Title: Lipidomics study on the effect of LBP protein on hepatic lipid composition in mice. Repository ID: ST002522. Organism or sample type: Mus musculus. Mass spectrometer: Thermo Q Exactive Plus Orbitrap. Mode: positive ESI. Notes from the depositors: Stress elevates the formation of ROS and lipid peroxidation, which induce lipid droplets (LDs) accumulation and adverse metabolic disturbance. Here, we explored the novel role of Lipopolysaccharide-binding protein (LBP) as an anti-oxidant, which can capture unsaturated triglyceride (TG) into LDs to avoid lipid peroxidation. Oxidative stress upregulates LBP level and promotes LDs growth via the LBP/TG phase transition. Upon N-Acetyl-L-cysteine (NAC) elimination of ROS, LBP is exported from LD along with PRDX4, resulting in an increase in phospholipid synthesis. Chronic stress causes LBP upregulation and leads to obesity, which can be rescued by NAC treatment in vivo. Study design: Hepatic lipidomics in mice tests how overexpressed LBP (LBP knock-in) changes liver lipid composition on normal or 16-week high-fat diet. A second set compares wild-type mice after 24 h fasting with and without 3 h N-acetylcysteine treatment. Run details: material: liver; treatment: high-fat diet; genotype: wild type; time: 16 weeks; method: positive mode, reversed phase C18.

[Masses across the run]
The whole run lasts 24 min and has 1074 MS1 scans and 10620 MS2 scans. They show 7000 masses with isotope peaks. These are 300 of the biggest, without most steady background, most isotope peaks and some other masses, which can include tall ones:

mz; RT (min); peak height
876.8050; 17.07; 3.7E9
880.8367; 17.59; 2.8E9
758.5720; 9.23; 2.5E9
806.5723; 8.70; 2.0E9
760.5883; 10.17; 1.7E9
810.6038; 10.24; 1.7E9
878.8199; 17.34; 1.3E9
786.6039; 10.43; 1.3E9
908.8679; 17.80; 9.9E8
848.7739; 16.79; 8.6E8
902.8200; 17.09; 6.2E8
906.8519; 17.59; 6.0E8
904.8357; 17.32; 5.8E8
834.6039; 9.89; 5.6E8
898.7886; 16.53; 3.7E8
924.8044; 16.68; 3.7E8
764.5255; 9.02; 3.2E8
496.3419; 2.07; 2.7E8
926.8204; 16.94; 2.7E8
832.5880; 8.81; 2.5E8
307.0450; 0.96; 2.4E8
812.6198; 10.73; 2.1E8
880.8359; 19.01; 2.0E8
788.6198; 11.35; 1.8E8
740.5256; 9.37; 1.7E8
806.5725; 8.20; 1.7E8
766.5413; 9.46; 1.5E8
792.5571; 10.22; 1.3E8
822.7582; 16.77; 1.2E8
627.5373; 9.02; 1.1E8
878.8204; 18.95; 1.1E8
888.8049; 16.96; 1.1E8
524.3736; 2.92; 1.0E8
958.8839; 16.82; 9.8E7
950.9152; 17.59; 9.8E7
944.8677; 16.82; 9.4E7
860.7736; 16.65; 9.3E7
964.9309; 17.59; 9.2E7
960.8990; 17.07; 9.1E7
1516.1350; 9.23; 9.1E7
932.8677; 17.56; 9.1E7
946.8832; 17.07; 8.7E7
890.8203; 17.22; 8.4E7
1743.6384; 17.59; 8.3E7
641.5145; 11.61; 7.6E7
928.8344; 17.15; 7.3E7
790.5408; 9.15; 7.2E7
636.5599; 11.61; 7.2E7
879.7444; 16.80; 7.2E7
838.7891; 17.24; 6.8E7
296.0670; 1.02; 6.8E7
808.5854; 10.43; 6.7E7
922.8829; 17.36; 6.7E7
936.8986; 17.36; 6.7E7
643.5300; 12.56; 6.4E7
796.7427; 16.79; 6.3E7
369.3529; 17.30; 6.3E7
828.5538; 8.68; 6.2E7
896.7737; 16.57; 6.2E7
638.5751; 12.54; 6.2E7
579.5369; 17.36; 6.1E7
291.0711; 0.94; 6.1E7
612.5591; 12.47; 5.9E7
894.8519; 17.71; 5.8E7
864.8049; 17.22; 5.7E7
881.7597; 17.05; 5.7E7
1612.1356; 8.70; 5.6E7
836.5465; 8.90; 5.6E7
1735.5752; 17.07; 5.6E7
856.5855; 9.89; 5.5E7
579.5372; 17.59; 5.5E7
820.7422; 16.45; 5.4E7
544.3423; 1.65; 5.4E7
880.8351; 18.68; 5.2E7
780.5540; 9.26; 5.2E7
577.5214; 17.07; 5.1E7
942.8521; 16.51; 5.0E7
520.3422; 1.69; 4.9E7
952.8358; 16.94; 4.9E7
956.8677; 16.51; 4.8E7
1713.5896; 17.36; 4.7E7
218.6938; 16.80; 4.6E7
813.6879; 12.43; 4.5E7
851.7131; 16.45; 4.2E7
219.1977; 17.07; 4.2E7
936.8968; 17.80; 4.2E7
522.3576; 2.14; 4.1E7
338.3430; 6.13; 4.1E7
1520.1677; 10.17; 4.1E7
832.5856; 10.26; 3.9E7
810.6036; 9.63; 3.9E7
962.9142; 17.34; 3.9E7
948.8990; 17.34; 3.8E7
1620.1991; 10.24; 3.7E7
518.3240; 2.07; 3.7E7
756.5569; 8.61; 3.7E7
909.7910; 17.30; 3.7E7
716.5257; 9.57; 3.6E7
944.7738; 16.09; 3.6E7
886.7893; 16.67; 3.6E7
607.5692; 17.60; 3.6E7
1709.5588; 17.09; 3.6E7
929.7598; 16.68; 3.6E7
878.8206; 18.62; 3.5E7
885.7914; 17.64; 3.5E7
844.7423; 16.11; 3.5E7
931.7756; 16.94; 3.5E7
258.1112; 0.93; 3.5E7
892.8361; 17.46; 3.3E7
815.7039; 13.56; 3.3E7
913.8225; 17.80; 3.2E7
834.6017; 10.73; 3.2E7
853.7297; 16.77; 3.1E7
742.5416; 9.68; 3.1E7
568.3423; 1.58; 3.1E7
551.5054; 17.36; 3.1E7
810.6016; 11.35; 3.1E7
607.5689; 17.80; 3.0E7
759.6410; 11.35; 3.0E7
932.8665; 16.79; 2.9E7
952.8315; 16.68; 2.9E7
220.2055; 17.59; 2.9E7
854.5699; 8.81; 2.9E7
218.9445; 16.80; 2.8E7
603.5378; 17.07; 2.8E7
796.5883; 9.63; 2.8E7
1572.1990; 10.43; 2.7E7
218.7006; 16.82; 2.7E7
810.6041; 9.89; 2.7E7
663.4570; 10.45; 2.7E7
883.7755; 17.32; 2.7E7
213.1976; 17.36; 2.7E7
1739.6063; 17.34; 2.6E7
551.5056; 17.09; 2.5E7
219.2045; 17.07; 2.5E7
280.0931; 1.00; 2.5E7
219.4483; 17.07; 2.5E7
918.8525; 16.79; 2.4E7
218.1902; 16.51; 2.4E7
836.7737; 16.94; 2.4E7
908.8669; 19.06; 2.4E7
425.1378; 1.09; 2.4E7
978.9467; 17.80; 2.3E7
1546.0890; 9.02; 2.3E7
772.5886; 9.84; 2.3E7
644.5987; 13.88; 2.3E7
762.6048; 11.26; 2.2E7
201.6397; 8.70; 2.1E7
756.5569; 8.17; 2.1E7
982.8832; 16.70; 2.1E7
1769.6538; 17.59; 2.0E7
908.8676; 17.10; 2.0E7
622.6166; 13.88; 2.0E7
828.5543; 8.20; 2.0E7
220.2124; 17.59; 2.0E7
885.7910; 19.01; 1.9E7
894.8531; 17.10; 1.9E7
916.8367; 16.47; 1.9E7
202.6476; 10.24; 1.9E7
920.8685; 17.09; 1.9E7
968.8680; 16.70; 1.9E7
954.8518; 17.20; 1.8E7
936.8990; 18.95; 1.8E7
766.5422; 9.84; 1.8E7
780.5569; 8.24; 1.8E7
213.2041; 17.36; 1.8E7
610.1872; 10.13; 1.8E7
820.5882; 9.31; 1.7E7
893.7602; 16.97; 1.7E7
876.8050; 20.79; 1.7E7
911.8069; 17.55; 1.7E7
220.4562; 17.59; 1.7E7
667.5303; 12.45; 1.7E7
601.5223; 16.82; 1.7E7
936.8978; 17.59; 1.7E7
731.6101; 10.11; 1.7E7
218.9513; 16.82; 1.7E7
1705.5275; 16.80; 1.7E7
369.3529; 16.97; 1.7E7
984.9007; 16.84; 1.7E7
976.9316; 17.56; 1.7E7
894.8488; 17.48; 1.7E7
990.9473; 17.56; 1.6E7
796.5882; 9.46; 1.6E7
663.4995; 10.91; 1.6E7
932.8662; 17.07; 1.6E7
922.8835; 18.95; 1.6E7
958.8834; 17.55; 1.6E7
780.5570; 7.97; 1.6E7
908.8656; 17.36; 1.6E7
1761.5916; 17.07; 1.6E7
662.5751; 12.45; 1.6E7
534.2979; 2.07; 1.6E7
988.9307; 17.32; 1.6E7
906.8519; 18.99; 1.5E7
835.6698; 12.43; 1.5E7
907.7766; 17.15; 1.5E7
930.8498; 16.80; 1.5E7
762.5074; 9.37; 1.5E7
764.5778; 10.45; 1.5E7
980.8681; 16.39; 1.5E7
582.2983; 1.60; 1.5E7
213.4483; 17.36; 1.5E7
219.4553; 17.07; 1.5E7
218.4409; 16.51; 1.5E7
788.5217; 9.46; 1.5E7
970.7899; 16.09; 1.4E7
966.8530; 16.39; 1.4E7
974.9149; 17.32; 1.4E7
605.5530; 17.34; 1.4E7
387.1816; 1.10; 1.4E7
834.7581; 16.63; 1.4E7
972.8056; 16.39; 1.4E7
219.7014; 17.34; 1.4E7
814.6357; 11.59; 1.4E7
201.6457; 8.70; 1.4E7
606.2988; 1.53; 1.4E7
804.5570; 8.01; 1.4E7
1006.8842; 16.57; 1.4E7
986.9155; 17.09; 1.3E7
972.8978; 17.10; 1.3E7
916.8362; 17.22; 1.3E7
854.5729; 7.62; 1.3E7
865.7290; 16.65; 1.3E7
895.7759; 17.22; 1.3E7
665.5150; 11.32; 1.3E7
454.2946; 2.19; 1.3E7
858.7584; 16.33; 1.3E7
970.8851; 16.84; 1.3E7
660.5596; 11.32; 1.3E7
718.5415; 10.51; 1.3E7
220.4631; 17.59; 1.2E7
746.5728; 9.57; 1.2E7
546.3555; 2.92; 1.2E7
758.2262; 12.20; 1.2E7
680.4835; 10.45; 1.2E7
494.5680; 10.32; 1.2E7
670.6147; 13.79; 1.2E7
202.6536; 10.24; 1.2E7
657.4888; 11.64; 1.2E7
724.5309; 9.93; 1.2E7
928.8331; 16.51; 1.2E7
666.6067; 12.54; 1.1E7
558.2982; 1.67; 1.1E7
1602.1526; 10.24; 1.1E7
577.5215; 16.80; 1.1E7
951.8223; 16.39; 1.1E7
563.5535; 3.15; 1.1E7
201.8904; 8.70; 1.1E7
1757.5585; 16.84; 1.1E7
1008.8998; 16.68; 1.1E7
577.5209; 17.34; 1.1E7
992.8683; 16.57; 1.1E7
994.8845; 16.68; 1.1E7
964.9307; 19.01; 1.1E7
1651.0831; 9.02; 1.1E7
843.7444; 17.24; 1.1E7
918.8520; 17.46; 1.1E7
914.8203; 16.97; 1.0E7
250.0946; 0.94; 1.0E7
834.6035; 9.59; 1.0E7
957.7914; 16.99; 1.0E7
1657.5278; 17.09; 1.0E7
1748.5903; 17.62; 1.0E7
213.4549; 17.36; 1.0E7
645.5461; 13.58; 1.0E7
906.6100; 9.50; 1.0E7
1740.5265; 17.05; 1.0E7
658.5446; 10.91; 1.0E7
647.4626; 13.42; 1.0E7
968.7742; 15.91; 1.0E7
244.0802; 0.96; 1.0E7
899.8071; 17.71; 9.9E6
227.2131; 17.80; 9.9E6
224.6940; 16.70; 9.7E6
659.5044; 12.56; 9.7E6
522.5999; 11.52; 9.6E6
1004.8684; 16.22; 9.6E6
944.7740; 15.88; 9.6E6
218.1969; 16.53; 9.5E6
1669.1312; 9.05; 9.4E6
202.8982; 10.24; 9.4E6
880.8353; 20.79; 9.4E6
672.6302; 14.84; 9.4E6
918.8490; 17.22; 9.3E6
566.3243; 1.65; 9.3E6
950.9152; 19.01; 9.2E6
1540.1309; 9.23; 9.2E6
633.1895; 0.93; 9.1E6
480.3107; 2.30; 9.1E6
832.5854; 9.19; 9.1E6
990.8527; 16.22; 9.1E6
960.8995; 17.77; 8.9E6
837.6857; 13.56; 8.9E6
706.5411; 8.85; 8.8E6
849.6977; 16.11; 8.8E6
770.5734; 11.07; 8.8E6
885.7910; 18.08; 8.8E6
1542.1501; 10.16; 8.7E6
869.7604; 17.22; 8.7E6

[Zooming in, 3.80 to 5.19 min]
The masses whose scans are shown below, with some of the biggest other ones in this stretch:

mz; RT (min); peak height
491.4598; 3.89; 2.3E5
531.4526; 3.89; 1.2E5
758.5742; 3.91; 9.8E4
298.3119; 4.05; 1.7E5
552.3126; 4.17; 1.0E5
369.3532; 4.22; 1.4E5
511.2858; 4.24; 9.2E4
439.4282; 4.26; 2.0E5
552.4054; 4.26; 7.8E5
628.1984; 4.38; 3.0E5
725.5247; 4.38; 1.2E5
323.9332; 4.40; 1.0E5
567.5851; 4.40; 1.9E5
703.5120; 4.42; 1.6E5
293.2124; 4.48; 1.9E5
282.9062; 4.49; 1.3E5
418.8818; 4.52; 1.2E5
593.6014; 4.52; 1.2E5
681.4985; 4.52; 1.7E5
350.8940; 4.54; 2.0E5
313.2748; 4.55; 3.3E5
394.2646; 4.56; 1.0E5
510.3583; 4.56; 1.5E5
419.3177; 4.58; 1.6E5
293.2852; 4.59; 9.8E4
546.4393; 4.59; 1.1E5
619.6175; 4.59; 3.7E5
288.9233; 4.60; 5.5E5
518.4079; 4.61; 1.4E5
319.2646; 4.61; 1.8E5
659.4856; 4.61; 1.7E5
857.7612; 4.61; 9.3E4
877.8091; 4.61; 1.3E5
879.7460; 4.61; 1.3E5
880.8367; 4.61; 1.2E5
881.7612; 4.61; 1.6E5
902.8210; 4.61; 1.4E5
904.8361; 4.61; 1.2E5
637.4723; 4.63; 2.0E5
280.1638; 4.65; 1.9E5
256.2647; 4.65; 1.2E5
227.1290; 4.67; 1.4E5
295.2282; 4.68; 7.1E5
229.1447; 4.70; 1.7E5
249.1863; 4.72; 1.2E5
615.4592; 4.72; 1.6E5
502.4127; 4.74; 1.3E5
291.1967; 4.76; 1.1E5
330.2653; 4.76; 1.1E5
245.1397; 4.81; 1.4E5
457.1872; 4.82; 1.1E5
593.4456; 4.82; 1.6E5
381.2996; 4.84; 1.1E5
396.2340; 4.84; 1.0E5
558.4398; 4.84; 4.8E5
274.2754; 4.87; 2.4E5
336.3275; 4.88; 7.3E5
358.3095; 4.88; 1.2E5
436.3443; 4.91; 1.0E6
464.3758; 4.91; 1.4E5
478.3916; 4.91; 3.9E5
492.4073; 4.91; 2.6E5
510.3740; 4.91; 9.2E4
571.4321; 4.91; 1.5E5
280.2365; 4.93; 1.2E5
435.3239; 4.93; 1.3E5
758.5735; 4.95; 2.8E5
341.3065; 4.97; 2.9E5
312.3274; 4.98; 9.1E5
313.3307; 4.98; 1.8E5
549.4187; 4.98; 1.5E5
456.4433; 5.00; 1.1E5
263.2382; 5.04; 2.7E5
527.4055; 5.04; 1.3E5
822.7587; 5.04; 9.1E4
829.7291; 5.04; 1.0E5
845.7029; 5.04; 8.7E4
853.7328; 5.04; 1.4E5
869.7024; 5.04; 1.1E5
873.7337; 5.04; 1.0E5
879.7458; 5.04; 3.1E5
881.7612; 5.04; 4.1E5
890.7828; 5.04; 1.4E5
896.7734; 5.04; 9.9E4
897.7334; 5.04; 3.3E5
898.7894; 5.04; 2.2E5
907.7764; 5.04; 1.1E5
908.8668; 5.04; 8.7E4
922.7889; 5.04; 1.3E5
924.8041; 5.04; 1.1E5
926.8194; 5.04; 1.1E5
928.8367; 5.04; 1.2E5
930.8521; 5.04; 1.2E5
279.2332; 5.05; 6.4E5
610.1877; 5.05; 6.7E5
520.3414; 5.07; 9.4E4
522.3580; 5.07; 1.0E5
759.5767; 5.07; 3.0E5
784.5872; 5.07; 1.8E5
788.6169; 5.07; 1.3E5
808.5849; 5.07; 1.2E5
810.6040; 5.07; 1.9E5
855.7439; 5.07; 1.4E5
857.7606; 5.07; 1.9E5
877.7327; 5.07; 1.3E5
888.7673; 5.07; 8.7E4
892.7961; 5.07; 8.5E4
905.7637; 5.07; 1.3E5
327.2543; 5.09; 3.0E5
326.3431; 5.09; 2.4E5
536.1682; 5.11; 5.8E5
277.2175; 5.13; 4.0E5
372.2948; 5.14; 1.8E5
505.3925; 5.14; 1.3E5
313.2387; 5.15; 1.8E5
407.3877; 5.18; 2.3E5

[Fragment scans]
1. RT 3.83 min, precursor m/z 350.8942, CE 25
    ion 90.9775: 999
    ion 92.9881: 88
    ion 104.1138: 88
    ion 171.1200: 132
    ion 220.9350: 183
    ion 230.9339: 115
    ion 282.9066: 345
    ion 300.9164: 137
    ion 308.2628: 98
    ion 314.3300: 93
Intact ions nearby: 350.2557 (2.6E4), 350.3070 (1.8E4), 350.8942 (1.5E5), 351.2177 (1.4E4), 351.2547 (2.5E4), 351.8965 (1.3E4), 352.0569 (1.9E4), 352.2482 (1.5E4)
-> Reads as inorganic or metal-containing ion.

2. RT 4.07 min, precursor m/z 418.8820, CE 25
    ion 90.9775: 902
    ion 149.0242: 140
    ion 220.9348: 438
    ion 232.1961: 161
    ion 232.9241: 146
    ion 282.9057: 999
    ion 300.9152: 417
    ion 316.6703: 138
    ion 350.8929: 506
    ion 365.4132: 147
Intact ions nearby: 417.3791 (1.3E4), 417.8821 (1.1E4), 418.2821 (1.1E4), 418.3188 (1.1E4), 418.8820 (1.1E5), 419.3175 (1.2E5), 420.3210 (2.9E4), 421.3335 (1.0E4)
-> Reads as inorganic or metal-containing ion. The spectrum may be mixed.

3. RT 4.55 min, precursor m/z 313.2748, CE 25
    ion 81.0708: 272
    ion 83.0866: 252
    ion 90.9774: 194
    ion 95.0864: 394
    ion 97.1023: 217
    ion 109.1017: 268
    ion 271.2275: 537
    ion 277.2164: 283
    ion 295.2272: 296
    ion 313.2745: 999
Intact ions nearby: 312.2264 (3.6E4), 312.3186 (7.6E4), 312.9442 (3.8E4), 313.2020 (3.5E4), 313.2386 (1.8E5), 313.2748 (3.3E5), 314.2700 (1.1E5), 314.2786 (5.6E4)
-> Assigned product ions: 109.1017 C8H13+, 97.1023 C7H13+, 95.0864 C7H11+, 83.0866 C6H11+, 81.0708 C6H9+. The ion is C19H37O3+. The spectrum may be mixed.

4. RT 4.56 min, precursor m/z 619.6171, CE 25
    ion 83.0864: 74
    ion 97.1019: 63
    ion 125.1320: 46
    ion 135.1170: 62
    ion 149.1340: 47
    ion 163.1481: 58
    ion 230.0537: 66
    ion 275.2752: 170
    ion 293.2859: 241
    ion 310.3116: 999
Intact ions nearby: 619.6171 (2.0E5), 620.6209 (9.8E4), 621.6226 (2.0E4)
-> Peaks explained: 293.2859 C20H37O+, 275.2752 C20H35+, 83.0864 C6H11+. Tentative composition C40H79N2O2+.

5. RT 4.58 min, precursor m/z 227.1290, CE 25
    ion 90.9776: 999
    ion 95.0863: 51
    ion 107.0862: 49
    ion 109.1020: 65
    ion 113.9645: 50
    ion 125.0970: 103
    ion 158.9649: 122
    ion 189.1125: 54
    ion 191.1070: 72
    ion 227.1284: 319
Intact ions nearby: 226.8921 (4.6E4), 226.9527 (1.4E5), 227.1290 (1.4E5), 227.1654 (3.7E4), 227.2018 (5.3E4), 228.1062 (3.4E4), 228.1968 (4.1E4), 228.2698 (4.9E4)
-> Assigned product ions: 125.0970 C8H13O+, 109.1020 C8H13+. Tentative composition C12H19O4+. Some main peaks are unassigned, so the spectrum may be mixed. The spectrum may be mixed.

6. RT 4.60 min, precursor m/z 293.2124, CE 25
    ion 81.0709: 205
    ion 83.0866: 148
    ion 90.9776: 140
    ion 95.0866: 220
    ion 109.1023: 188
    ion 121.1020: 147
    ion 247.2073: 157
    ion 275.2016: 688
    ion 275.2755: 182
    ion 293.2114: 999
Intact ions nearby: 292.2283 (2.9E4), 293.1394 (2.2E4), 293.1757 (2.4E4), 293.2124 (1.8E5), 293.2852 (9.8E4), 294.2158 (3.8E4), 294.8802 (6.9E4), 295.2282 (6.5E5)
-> Fragments with one fitting formula: 121.1020 C9H13+, 109.1023 C8H13+, 95.0866 C7H11+, 83.0866 C6H11+, 81.0709 C6H9+. No formula scored well. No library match. The spectrum may be mixed.

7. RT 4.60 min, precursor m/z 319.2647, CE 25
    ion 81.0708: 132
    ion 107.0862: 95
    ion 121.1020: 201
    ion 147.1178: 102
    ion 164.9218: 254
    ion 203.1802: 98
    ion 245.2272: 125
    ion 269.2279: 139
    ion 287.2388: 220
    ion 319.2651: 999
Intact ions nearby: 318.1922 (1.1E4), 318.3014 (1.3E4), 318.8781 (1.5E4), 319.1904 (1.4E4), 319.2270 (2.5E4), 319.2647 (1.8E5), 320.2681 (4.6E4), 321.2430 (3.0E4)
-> Neutral losses: CH4O to 287.2388. Fragment formulas: 287.2388 C20H31O+, 269.2279 C20H29+, 121.1020 C9H13+. Tentative composition C21H35O2+.

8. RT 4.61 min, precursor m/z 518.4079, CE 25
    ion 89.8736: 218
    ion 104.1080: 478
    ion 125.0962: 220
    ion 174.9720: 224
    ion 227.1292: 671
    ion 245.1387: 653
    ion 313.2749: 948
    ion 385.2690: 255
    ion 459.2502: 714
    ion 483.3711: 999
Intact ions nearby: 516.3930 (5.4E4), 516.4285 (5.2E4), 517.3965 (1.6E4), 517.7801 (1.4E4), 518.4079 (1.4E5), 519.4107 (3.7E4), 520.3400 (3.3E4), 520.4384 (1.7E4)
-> Tentative composition C28H56NO7+. The call may need more than this one scan.

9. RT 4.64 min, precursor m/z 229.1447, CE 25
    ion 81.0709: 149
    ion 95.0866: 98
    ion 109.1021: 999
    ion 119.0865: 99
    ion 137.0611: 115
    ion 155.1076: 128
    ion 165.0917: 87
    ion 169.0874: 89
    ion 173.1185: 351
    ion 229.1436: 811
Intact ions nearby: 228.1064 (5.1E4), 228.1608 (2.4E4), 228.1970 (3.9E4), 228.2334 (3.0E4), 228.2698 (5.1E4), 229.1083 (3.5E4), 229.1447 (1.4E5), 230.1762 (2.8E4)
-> Formula candidates: C12H21O4+ 0.76. If right, neutral C12H20O4, [M+H]+. Assuming C12H21O4+: assigned ions: 173.1185 C9H17O3+, 109.1021 C8H13+, 81.0709 C6H9+. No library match.

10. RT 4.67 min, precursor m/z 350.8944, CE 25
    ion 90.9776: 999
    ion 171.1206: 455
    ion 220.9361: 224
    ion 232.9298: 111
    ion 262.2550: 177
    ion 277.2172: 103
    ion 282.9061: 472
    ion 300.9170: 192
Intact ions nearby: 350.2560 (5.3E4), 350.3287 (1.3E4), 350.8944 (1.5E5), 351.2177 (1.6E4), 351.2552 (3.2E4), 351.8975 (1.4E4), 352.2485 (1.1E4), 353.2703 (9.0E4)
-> Reads as inorganic or metal-containing ion.

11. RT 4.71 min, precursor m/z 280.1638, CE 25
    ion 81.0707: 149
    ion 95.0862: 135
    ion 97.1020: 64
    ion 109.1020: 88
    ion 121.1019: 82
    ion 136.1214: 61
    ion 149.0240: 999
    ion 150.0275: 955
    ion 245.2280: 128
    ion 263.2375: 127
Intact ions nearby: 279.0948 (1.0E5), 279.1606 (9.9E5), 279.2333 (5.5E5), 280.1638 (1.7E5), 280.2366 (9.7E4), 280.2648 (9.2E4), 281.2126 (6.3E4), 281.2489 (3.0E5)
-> Ion C16H23O4+, likely [M+H]+ of C16H22O4; structure open. Likely class: Benzene and substituted derivatives. What was isolated is the M+1 isotope of that ion. The spectrum may be mixed.

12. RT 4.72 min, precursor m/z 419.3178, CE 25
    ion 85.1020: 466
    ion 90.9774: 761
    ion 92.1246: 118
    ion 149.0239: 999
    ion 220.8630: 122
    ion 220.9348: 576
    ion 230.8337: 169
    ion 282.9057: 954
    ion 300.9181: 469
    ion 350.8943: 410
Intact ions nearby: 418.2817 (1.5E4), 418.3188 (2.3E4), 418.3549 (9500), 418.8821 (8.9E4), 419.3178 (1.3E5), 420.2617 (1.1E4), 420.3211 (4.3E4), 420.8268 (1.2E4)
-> Peaks explained: 149.0239 C8H5O3+, 85.1020 C6H13+. Ion C26H43O4+, likely [M+H]+ of C26H42O4; structure open. Some main peaks are unassigned, so the spectrum may be mixed.

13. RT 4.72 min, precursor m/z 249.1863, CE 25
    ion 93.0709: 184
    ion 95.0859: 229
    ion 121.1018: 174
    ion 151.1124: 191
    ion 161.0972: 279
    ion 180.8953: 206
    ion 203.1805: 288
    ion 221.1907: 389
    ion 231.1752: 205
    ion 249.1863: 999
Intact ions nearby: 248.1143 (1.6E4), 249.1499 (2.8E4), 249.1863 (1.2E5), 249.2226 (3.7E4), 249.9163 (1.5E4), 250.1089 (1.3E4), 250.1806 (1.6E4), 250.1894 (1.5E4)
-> Neutral losses: CH2O2 to 203.1805. The ion is C16H25O2+.

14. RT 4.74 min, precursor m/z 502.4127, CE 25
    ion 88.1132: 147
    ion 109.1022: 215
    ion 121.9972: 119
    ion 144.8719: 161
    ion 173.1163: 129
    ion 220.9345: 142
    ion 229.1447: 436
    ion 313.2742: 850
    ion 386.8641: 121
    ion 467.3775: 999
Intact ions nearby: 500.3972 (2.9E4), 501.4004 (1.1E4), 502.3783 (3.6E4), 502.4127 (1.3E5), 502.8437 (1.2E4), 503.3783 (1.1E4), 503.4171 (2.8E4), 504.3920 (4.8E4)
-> Neutral losses: H2O + NH3 to 467.3775. Tentative composition C28H56NO6+.

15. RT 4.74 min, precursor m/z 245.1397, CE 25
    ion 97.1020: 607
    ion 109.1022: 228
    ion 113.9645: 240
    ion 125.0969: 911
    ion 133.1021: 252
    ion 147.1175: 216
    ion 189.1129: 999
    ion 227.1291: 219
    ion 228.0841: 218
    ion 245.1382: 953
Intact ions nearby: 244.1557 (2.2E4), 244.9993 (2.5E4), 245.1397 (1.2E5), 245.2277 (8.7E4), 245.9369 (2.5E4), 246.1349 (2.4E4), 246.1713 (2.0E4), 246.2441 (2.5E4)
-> Fragments with one fitting formula: 125.0969 C8H13O+, 109.1022 C8H13+, 97.1020 C7H13+. No formula scored well. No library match. The spectrum may be mixed.

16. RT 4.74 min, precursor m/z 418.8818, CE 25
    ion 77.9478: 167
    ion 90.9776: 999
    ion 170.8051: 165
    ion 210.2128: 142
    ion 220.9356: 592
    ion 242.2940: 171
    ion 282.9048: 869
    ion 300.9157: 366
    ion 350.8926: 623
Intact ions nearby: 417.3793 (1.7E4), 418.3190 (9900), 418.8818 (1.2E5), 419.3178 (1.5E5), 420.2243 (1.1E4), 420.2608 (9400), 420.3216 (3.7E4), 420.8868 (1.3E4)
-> Reads as inorganic or metal-containing ion. The spectrum may be mixed.

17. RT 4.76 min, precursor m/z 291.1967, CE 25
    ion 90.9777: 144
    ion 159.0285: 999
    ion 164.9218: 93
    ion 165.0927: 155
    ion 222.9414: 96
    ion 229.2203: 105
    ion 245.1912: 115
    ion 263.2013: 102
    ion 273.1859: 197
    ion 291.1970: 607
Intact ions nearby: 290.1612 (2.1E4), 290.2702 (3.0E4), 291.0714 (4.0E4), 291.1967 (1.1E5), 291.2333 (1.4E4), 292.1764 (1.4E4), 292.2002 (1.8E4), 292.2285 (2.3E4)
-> Neutral losses: CH2O2 to 245.1912. The ion is C18H27O3+. This ion alone may not settle the call.

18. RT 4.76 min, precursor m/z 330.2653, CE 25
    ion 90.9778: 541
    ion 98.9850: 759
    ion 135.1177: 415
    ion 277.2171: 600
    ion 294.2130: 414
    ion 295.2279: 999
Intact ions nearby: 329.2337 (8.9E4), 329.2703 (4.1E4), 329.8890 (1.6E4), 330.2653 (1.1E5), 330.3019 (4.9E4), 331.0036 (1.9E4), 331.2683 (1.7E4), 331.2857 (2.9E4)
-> Ion C18H36NO4+, likely [M+NH4]+ of C18H32O4; structure open. The spectrum may be mixed.

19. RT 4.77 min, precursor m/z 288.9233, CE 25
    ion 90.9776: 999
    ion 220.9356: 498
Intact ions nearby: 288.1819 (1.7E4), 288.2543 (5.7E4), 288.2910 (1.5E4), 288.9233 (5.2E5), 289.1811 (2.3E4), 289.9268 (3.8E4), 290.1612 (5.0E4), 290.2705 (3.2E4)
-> Reads as inorganic or metal-containing ion.

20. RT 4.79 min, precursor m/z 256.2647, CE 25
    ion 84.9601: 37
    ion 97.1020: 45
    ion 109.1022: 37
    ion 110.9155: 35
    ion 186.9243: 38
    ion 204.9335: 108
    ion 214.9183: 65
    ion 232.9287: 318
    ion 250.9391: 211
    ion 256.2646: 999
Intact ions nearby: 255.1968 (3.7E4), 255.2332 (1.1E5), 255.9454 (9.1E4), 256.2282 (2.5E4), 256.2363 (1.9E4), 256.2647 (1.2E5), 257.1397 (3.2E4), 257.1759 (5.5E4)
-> Reads as inorganic or metal-containing ion. The spectrum may be mixed.

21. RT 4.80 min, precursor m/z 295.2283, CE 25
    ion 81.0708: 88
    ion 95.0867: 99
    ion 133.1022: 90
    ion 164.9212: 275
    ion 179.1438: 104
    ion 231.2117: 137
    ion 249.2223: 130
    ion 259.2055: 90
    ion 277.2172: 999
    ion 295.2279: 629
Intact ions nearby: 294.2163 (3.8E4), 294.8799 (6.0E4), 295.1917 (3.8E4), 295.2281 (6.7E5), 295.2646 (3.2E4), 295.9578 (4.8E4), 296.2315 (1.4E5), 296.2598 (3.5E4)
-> Neutral losses: CH2O2 + H2O to 231.2117. The ion is C18H31O3+.

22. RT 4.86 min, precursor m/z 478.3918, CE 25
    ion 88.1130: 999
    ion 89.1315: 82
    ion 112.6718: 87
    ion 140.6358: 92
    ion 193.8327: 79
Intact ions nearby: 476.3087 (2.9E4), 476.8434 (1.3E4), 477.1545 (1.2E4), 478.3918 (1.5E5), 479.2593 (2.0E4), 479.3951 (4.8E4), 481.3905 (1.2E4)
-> The ion is C29H52NO4+. Likely class: Steroids and steroid derivatives. A better scan would help confirm this.

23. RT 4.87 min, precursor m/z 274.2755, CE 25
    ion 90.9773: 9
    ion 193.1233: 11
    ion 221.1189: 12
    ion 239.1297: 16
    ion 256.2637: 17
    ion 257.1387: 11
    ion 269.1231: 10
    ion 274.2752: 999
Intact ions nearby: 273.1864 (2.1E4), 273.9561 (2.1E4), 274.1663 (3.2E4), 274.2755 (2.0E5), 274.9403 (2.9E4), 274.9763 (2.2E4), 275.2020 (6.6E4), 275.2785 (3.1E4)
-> Tentative composition C16H36NO2+. A better scan would help confirm this.

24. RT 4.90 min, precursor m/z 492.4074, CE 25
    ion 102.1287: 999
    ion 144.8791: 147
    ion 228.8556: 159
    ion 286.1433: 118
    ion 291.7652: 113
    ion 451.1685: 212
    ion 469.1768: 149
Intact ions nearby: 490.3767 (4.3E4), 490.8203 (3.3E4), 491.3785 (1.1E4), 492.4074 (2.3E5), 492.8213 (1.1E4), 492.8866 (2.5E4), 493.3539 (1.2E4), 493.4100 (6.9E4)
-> Tentative composition C30H54NO4+.

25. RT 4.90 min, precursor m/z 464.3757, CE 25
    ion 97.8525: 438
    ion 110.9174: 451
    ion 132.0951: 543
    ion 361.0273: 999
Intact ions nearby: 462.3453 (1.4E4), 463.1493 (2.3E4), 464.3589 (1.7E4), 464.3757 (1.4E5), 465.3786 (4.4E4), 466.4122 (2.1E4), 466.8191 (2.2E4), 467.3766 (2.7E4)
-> Tentative composition C28H50NO4+. Some main peaks are unassigned, so the spectrum may be mixed.

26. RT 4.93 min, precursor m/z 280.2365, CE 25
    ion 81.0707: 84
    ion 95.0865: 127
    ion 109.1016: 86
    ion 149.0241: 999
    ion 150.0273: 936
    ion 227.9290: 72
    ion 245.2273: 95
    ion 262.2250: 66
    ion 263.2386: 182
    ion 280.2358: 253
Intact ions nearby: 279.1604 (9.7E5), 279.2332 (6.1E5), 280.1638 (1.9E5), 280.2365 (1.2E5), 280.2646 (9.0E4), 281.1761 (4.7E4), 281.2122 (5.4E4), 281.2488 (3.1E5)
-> The ion is C18H31O2+. What was isolated is the M+1 isotope of that ion. The spectrum may be mixed.

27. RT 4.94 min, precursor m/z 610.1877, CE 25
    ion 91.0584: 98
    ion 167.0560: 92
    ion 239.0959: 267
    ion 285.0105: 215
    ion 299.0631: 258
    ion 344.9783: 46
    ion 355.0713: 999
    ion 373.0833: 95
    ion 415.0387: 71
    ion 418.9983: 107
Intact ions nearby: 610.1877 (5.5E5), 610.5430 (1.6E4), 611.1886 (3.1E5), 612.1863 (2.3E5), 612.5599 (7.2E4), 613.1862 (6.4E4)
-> Reads as siloxane background ion.

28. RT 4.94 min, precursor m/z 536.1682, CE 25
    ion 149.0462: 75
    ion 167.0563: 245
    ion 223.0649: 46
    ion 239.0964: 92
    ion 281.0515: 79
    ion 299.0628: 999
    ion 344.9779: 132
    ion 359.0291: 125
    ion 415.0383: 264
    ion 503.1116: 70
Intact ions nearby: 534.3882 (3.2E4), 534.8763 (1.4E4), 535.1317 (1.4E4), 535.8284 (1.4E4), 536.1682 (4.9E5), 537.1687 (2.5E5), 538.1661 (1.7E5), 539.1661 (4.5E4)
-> Reads as siloxane background ion.

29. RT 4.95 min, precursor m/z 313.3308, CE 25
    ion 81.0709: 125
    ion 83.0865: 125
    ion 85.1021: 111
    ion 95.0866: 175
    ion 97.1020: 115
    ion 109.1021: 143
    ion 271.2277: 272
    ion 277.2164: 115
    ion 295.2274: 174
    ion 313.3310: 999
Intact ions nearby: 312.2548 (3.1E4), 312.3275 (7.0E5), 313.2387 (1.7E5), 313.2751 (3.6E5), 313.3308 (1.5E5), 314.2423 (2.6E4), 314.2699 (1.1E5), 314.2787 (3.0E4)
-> Tentative composition C20H42NO+. What was isolated is the M+1 isotope of that ion. The spectrum may be mixed.

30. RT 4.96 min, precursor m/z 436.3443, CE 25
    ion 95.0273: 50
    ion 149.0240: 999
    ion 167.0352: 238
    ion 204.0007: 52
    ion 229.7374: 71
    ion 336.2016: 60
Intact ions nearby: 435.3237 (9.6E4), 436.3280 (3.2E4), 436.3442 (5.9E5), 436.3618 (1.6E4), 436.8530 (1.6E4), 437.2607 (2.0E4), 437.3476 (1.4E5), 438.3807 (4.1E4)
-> Tentative composition C26H46NO4+. Likely class: Benzene and substituted derivatives.
Structure candidates for C26H42O4 [M+NH4]+, most likely first: Dinonyl phthalate, CCCCCCCCCOC(=O)c1ccccc1C(=O)OCCCCCCCCC: 0.16 | 2-octadecoxycarbonylbenzoic acid, CCCCCCCCCCCCCCCCCCOC(=O)c1ccccc1C(=O)O: 0.09 | Octyl decyl phthalate, CCCCCCCCCCOC(=O)c1ccccc1C(=O)OCCCCCCCC: 0.06 | bis(2-ethylheptyl) benzene-1,2-dicarboxylate, CCCCCC(CC)COC(=O)c1ccccc1C(=O)OCC(CC)CCCCC: 0.05 | 2-(11-methylheptadecoxycarbonyl)benzoic acid, CCCCCCC(C)CCCCCCCCCCOC(=O)c1ccccc1C(=O)O: 0.04 | not listed: 0.60

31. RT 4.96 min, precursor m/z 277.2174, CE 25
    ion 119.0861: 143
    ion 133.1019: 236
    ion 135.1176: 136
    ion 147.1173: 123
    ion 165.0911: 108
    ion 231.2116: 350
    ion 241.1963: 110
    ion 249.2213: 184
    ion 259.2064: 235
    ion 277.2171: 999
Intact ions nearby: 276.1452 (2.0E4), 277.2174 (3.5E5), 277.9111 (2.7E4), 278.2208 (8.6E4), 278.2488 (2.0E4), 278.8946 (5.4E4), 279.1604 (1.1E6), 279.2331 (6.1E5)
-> Neutral losses: 2 H2O to 241.1963, CH2O2 to 231.2116. The ion is C18H29O2+.

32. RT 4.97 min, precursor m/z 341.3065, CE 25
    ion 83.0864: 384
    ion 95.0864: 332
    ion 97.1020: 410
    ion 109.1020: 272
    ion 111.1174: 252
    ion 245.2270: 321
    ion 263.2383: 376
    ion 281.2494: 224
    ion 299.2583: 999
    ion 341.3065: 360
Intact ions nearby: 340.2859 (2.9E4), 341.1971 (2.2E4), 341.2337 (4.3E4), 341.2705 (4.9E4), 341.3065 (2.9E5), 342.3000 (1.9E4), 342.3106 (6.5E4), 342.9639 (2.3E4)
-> Ion C21H41O3+, likely [M+H]+ of C21H40O3; structure open.

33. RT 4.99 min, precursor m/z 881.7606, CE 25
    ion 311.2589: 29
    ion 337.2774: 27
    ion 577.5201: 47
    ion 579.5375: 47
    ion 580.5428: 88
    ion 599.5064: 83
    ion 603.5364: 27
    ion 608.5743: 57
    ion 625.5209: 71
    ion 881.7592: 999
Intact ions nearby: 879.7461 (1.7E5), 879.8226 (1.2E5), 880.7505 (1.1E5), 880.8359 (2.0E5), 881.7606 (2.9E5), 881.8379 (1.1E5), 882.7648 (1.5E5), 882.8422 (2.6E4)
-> The ion is C55H102NaO6+. Likely class: Glycerolipids.

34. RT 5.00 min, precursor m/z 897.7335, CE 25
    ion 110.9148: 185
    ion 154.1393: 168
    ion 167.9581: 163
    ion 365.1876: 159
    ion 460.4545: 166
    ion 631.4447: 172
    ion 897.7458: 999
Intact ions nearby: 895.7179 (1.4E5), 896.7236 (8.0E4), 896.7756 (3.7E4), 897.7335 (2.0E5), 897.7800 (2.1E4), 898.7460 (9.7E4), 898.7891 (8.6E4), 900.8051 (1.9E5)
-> The ion is C55H102KO6+. This ion alone may not settle the call.

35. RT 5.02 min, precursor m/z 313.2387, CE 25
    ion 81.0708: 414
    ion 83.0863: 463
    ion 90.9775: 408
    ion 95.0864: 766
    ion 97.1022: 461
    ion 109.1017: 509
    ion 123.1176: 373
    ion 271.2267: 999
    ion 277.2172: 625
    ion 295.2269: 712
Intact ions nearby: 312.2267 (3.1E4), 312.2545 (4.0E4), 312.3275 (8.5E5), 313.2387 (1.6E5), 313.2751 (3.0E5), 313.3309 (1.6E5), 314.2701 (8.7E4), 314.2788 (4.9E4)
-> The ion is C18H33O4+. The spectrum may be mixed.

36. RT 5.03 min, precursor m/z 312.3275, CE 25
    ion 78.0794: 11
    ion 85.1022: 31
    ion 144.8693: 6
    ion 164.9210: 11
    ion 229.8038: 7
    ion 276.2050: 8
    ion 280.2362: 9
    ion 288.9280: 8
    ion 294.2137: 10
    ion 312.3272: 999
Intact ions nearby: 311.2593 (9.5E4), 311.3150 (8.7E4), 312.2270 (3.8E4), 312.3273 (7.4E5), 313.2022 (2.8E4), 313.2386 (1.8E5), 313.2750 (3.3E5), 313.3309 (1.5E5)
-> Tentative composition C20H42NO+.

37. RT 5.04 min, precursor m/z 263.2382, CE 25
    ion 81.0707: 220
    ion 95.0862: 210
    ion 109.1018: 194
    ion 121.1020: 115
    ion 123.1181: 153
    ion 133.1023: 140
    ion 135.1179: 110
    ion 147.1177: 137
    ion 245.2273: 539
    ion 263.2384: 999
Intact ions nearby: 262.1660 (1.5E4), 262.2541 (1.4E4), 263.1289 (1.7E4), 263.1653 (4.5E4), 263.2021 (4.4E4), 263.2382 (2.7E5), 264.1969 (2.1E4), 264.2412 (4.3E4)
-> Fragments: 123.1181 C9H15+, 109.1018 C8H13+, 95.0862 C7H11+, 81.0707 C6H9+. The ion is C18H31O+. Likely class: Fatty Acyls.

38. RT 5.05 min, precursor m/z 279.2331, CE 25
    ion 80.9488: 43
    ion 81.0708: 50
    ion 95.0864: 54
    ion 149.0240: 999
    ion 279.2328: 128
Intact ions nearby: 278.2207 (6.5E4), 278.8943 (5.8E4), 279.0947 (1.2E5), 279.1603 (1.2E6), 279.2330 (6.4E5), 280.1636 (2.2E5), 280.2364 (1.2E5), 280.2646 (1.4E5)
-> Fragments: 95.0864 C7H11+, 81.0708 C6H9+. The ion is C18H31O2+. Some main peaks are unassigned, so the spectrum may be mixed. The spectrum may be mixed.

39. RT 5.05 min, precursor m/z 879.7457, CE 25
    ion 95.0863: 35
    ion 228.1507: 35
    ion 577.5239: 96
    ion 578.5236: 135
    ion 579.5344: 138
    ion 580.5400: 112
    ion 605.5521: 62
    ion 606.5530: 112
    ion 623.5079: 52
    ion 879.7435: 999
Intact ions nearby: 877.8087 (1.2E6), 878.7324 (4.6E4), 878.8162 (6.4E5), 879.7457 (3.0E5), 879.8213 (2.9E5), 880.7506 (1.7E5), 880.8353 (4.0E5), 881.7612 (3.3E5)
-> The ion is C55H100NaO6+. A better scan would help confirm this.

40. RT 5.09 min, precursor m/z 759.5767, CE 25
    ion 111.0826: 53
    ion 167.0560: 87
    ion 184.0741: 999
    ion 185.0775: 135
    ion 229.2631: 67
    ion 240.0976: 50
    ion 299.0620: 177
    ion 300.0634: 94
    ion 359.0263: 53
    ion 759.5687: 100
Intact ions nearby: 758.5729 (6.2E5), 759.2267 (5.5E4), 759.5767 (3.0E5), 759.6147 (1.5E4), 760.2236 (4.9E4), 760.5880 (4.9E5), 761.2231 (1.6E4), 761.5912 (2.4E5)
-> Likely the lipid PC 34:2 (C42H80NO8P, [M+H]+). What was isolated is the M+1 isotope of that ion.

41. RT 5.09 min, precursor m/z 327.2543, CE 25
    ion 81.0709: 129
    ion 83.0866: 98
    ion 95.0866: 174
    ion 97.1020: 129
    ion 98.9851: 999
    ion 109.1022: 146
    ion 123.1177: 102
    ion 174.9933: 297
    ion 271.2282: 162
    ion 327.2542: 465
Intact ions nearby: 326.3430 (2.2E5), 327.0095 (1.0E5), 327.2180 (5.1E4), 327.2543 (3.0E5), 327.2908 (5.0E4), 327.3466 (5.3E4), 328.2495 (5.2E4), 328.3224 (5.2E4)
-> The ion is C19H35O4+. A better scan would help confirm this. The spectrum may be mixed.

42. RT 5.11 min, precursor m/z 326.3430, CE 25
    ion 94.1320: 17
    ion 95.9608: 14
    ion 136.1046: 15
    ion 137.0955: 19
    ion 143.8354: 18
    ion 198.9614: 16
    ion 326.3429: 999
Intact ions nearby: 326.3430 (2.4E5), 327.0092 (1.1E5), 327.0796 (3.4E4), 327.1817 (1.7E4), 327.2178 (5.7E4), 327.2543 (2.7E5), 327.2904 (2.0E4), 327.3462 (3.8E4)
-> Tentative composition C21H44NO+. A better scan would help confirm this.

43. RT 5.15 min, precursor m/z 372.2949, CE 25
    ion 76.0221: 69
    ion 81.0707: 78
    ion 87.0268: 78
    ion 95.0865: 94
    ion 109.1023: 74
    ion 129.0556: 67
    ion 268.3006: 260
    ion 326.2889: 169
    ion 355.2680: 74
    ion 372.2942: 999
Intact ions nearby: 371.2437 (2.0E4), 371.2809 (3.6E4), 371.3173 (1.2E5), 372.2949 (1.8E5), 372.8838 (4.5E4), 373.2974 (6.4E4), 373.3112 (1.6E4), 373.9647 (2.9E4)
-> Assigned product ions: 95.0865 C7H11+, 87.0268 C4H7S+, 81.0707 C6H9+. Ion C21H42NO2S+, likely [M+H]+ of C21H41NO2S; structure open.

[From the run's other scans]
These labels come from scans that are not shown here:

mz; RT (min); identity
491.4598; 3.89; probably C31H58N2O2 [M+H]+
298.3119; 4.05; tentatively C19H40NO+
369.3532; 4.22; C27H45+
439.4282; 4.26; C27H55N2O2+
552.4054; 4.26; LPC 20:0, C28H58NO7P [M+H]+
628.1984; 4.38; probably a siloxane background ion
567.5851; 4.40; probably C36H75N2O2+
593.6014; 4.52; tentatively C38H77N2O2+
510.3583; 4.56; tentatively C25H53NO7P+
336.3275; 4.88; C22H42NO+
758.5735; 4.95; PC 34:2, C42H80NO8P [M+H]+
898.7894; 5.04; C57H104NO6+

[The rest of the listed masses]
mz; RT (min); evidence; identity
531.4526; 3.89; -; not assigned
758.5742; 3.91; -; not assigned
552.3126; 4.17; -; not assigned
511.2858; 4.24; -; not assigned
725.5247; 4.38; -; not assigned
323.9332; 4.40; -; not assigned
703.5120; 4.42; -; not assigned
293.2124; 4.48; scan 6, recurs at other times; not assigned (perhaps background, or a peak's tail)
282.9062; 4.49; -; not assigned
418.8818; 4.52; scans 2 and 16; probably an inorganic or metal-containing ion
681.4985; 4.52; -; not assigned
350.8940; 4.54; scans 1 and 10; probably an inorganic or metal-containing ion
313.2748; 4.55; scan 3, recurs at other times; C19H37O3+ (the spectrum may be mixed) (perhaps background, or a peak's tail)
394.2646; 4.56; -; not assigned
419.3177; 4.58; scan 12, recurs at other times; probably C26H42O4 [M+H]+ (the spectrum may be mixed) (perhaps background, or a peak's tail)
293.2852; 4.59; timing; probably an in-source fragment of the molecule that gives 619.6175 (tentatively C40H79N2O2+)
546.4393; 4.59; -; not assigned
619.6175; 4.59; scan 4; tentatively C40H79N2O2+
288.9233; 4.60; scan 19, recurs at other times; probably an inorganic or metal-containing ion (perhaps background, or a peak's tail)
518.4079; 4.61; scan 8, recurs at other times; tentatively C28H56NO7+ (perhaps background, or a peak's tail)
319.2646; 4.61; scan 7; tentatively C21H35O2+
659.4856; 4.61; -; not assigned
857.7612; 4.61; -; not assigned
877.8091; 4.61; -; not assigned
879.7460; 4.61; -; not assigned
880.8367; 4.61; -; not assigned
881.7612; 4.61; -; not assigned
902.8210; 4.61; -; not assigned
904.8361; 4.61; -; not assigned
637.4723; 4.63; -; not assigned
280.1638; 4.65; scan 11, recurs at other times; perhaps an isotope peak of C16H23O4+ (perhaps background, or a peak's tail)
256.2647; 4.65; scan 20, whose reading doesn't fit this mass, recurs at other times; not assigned (perhaps background, or a peak's tail)
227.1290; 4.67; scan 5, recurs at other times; tentatively C12H19O4+ (the spectrum may be mixed) (perhaps background, or a peak's tail)
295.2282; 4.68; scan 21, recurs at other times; probably C18H31O3+ (perhaps background, or a peak's tail)
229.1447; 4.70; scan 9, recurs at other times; not assigned (perhaps background, or a peak's tail)
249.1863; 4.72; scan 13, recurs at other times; C16H25O2+ (perhaps background, or a peak's tail)
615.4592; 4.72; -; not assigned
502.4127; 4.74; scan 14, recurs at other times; tentatively C28H56NO6+ (perhaps background, or a peak's tail)
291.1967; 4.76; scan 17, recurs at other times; probably C18H27O3+ (perhaps background, or a peak's tail)
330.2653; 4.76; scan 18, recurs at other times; probably C18H32O4 [M+NH4]+ (the spectrum may be mixed) (perhaps background, or a peak's tail)
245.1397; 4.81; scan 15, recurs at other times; not assigned (perhaps background, or a peak's tail)
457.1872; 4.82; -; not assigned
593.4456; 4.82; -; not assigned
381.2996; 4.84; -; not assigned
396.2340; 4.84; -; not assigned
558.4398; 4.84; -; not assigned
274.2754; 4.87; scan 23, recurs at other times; tentatively C16H36NO2+ (perhaps background, or a peak's tail)
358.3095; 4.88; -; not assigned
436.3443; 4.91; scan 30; tentatively C26H46NO4+
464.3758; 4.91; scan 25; tentatively C28H50NO4+ (the spectrum may be mixed)
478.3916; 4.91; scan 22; probably C29H52NO4+
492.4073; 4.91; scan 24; tentatively C30H54NO4+
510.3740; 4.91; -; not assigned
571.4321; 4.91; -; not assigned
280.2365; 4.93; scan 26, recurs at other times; perhaps an isotope peak of C18H31O2+ (perhaps background, or a peak's tail)
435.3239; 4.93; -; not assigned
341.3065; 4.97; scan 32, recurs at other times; probably C21H40O3 [M+H]+ (perhaps background, or a peak's tail)
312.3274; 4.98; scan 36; tentatively C20H42NO+
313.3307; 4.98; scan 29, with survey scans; probably an isotope peak of 312.3274
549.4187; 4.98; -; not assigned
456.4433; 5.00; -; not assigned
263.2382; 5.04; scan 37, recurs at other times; C18H31O+ (perhaps background, or a peak's tail)
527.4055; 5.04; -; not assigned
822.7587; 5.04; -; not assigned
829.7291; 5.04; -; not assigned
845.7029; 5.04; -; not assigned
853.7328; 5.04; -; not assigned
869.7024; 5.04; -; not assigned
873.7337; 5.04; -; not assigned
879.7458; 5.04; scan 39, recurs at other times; probably C55H100NaO6+ (perhaps background, or a peak's tail)
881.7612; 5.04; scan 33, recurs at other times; C55H102NaO6+ (perhaps background, or a peak's tail)
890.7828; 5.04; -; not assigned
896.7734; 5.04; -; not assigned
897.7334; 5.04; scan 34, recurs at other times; probably C55H102KO6+ (perhaps background, or a peak's tail)
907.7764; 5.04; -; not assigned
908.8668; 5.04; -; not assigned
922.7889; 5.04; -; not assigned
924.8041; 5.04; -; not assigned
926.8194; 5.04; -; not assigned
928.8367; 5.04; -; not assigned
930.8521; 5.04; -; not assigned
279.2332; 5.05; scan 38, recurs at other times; probably C18H31O2+ (the spectrum may be mixed) (perhaps background, or a peak's tail)
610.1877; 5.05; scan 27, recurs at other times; probably a siloxane background ion (perhaps background, or a peak's tail)
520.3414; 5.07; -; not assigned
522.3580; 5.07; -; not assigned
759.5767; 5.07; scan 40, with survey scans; probably an isotope peak of 758.5731
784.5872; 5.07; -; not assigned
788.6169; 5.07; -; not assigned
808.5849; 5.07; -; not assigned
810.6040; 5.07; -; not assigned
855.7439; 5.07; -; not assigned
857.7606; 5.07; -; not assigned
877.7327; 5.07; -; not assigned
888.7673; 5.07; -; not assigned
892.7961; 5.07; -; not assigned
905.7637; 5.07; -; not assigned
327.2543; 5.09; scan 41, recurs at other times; probably C19H35O4+ (the spectrum may be mixed) (perhaps background, or a peak's tail)
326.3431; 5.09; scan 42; tentatively C21H44NO+
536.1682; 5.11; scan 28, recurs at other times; probably a siloxane background ion (perhaps background, or a peak's tail)
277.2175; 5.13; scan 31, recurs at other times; C18H29O2+ (perhaps background, or a peak's tail)
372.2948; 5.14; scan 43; probably C21H41NO2S [M+H]+
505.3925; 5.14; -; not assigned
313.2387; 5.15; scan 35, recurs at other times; C18H33O4+ (the spectrum may be mixed) (perhaps background, or a peak's tail)
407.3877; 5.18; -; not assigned